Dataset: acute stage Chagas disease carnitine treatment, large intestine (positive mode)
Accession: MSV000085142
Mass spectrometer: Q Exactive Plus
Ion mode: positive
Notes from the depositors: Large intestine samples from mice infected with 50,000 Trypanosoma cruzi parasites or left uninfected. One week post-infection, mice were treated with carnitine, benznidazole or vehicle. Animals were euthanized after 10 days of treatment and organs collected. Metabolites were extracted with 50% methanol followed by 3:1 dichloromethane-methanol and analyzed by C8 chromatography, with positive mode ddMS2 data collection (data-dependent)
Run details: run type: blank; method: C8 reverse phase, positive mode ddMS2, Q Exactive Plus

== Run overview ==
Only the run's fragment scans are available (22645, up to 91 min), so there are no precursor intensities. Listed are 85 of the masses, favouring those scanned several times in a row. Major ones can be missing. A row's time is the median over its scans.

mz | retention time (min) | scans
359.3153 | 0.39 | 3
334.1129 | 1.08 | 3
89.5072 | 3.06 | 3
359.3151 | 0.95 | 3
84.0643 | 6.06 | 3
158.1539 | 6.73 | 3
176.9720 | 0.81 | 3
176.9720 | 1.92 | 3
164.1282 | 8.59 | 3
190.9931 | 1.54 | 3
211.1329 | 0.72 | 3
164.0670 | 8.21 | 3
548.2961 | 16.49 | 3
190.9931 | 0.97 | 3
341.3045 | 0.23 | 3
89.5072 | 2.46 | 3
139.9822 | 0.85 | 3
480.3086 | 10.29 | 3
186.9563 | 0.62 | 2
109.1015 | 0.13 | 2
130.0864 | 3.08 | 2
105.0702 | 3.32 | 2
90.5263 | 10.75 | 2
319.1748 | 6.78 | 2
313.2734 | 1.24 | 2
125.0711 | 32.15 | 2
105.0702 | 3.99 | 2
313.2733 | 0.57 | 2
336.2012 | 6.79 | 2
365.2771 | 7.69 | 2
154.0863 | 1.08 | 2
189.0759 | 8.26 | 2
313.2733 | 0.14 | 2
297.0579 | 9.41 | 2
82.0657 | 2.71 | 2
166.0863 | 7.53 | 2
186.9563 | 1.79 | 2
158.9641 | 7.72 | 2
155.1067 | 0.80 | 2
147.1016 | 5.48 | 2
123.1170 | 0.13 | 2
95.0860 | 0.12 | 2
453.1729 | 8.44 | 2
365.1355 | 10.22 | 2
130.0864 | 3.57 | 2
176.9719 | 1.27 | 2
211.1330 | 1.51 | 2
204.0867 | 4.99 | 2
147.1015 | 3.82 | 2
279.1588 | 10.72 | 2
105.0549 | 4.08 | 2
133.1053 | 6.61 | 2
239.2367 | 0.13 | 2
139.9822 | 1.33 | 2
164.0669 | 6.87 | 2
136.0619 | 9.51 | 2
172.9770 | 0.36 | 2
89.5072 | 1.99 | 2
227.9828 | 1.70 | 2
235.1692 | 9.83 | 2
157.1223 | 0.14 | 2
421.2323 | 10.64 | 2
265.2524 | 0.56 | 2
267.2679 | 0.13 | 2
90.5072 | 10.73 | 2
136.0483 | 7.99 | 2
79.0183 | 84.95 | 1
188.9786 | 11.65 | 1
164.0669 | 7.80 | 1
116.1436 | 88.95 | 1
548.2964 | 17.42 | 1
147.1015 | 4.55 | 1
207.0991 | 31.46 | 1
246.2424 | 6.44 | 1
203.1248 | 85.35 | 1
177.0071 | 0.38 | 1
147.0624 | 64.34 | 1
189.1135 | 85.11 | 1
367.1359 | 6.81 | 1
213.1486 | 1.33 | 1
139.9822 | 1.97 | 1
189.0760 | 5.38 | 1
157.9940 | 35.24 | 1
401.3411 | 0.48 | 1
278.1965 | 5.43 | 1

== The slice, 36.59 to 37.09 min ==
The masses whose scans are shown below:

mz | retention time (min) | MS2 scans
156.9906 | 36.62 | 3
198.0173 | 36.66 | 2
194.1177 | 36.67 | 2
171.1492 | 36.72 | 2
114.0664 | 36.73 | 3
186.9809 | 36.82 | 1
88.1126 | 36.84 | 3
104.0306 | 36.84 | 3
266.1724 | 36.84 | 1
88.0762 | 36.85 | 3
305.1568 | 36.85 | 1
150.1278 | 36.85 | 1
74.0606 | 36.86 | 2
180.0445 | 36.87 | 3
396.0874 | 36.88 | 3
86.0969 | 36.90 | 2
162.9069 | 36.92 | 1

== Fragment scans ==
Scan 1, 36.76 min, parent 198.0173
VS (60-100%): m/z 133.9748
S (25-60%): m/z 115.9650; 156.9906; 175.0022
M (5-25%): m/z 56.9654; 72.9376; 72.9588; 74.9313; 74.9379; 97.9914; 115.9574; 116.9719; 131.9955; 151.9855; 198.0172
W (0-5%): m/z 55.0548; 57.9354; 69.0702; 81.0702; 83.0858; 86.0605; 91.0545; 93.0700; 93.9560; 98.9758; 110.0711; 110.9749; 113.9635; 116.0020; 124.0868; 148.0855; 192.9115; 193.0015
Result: Likely inorganic or metal-containing ion. Estimated probability 0.80.

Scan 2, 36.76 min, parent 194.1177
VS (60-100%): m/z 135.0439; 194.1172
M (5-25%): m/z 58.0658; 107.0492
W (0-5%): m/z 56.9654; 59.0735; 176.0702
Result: [M]+ of C11H16NO2; best candidate, uncertain: (4-carboxyphenyl)methyl-trimethylazanium, C[N+](C)(C)Cc1ccc(C(=O)O)cc1. Estimated probability 0.58.
Peak formulas, by exact mass: 58.0658 C3H8N+ loss of C8H8O2; 107.0492 C7H7O+ loss of C4H9NO; 135.0439 C8H7O2+ loss of C3H9N; 194.1172 C11H16NO2+ precursor
Candidates for C11H16NO2 [M]+, with the chance of each: (4-carboxyphenyl)methyl-trimethylazanium, C[N+](C)(C)Cc1ccc(C(=O)O)cc1 58%; (3-carboxyphenyl)methyl-trimethylazanium, C[N+](C)(C)Cc1cccc(C(=O)O)c1 6%; other 36%

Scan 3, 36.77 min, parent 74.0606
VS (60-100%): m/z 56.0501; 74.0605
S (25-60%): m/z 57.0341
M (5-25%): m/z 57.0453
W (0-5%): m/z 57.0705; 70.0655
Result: Tentative composition C3H8NO+. Estimated probability 0.89.
Peak formulas, by exact mass: 56.0501 C3H6N+ loss of H2O; 57.0341 C3H5O+ loss of NH3; 74.0605 C3H8NO+ precursor
Candidates for C3H7NO [M+H]+, with the chance of each: 2-aminoprop-2-en-1-ol, C=C(N)CO 15%; N-Methylacetamide, CNC(C)=O 11%; Propanamide, CCC(N)=O 9%; 3-aminoprop-2-en-1-ol, NC=CCO 8%; Aminoacetone, CC(=O)CN 7%; other 50%

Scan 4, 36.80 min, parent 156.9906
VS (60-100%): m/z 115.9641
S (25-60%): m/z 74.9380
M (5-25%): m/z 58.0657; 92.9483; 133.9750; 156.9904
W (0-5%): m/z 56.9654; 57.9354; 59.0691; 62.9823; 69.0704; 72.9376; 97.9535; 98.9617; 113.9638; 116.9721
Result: Likely inorganic or metal-containing ion. Estimated probability 0.80.

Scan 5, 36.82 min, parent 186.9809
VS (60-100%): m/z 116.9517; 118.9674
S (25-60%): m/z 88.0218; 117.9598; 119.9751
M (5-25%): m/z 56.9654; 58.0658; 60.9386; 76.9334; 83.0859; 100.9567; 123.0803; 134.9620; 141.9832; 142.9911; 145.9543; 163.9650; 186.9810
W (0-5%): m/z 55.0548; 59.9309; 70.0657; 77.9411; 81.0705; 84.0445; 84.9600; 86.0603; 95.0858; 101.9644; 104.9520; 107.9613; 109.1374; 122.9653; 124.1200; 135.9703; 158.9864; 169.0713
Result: Likely inorganic or metal-containing ion. Estimated probability 0.80.

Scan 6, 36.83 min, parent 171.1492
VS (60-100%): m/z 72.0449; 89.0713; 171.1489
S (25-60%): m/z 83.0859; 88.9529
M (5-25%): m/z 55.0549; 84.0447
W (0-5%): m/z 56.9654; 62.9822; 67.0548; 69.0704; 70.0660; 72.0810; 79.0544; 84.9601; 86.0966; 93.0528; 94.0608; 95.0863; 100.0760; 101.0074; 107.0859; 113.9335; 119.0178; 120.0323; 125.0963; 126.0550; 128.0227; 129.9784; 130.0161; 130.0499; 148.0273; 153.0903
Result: [M+H]+ of C9H18N2O; best candidate, uncertain: 3-Cyclohexyl-1,1-dimethylurea, CN(C)C(=O)NC1CCCCC1. Estimated probability 0.56.
Peak formulas, by exact mass: 55.0549 C4H7+ loss of C5H12N2O; 72.0449 C3H6NO+ loss of C6H13N; 83.0859 C6H11+ loss of C3H8N2O; 84.0447 C4H6NO+ loss of C5H13N; 89.0713 C3H9N2O+ loss of C6H10; 171.1489 C9H19N2O+ precursor
Candidates for C9H18N2O [M+H]+, with the chance of each: 3-Cyclohexyl-1,1-dimethylurea, CN(C)C(=O)NC1CCCCC1 56%; other 44%

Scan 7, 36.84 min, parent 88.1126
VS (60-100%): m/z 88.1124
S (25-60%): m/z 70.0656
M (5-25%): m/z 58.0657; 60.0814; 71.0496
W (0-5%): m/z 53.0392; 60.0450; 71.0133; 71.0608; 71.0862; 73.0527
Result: Likely formula C5H13N ([M+H]+, ion C5H14N+).

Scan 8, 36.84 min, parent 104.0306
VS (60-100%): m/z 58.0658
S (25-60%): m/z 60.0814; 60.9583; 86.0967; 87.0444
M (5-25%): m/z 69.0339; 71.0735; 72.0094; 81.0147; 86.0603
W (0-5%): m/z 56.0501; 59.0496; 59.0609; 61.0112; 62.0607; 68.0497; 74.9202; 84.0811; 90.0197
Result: Not annotated.

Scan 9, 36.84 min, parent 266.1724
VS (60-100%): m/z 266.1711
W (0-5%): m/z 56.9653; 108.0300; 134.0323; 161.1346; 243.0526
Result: Ion formula C13H25NNaO3+; adduct and structure open. This ion alone may not settle the call.

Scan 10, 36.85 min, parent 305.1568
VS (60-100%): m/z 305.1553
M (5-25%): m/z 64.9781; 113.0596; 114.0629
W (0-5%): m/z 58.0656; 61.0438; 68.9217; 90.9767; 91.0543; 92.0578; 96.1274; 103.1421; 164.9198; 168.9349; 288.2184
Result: By mass alone: 113.0596 C6H9O2+, 91.0543 C7H7+, 58.0656 C3H8N+. Often a marker: 91.0543 (benzyl or tropylium); isomers are possible.

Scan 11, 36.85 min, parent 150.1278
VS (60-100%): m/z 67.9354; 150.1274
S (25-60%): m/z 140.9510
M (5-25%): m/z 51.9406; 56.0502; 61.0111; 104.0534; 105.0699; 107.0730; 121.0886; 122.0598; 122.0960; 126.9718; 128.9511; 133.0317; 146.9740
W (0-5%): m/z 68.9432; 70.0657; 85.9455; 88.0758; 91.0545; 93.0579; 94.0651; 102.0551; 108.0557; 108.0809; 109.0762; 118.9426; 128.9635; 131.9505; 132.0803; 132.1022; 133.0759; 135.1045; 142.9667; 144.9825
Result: Tentative composition C10H16N+. This spectrum alone may not be enough to confirm it.

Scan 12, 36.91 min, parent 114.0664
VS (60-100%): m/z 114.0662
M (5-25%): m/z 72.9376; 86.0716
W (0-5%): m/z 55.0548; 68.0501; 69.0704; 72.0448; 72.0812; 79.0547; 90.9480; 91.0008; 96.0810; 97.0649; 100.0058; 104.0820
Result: Ion formula C4H8N3O+; adduct and structure open. This scan alone may not settle the call.

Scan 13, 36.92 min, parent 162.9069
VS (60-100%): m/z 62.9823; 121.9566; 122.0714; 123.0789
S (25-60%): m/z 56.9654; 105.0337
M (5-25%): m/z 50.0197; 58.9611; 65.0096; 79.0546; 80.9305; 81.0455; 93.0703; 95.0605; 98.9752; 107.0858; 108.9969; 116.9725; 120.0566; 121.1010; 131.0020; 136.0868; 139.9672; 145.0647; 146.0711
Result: No confident match or formula.

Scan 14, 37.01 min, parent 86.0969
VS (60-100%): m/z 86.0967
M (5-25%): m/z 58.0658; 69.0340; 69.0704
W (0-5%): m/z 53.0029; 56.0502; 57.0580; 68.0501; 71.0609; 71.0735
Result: Mass differences fit NH3 to 69.0704, C2H4 to 58.0658.

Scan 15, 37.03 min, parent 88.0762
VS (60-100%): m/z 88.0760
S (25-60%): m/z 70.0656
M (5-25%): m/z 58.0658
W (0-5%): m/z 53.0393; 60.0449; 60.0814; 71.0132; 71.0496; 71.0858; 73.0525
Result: Likely formula C4H9NO ([M+H]+, ion C4H10NO+). Estimated probability 0.82.
Peak formulas, by exact mass: 53.0393 C4H5+ loss of H2O + NH3; 58.0658 C3H8N+ loss of CH2O; 60.0449 C2H6NO+ loss of C2H4; 60.0814 C3H10N+ loss of CO; 70.0656 C4H8N+ loss of H2O; 71.0496 C4H7O+ loss of NH3; 88.0760 C4H10NO+ precursor
Candidates for C4H9NO [M+H]+, with the chance of each: 2-methylazetidin-2-ol, CC1(O)CCN1 7%; 3-aminobut-3-en-2-ol, C=C(N)C(C)O 5%; 1-imino-2-methylpropan-2-ol, CC(C)(O)C=N 3%; other 85%

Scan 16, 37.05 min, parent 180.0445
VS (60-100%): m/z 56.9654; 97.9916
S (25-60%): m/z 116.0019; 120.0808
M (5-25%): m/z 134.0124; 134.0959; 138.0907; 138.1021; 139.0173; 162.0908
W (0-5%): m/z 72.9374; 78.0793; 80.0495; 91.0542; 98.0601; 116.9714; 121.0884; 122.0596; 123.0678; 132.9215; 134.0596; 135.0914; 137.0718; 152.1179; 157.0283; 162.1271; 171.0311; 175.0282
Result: Reads as calcium adduct ion (CaC6H10N3O+). Estimated probability 0.77.

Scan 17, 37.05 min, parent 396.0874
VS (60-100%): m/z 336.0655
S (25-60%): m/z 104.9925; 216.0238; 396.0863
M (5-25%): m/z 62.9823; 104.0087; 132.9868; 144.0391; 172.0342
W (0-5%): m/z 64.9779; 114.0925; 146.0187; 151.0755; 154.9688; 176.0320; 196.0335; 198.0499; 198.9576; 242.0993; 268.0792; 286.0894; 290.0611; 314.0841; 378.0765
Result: Mass differences fit C2H4O2 to 336.0655, C6H12O6 to 216.0238.

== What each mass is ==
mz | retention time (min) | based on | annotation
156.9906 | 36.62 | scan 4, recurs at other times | probably an inorganic or metal-containing ion (perhaps background, or a peak's tail)
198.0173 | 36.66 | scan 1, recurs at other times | probably an inorganic or metal-containing ion (perhaps background, or a peak's tail)
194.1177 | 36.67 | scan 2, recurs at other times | tentatively (4-carboxyphenyl)methyl-trimethylazanium, C11H16NO2 [M]+, usually a lab contaminant (perhaps background, or a peak's tail)
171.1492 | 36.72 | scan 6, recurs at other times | tentatively 3-Cyclohexyl-1,1-dimethylurea, C9H18N2O [M+H]+ (perhaps background, or a peak's tail)
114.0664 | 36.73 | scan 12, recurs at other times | probably C4H8N3O+ (perhaps background, or a peak's tail)
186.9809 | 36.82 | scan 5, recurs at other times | probably an inorganic or metal-containing ion (perhaps background, or a peak's tail)
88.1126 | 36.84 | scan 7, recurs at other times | probably C5H13N [M+H]+ (perhaps background, or a peak's tail)
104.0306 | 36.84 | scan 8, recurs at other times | unknown (perhaps background, or a peak's tail)
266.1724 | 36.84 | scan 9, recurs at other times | probably C13H25NNaO3+ (perhaps background, or a peak's tail)
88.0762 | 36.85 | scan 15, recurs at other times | probably C4H9NO [M+H]+ (perhaps background, or a peak's tail)
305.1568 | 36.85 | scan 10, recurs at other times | unknown (perhaps background, or a peak's tail)
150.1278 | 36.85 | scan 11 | tentatively C10H16N+
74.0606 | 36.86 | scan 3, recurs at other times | tentatively C3H8NO+ (perhaps background, or a peak's tail)
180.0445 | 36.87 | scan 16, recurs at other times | probably a calcium adduct ion (perhaps background, or a peak's tail)
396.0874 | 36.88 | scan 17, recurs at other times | unknown (perhaps background, or a peak's tail)
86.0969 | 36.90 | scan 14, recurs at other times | unknown (perhaps background, or a peak's tail)
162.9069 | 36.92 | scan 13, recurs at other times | unknown (perhaps background, or a peak's tail)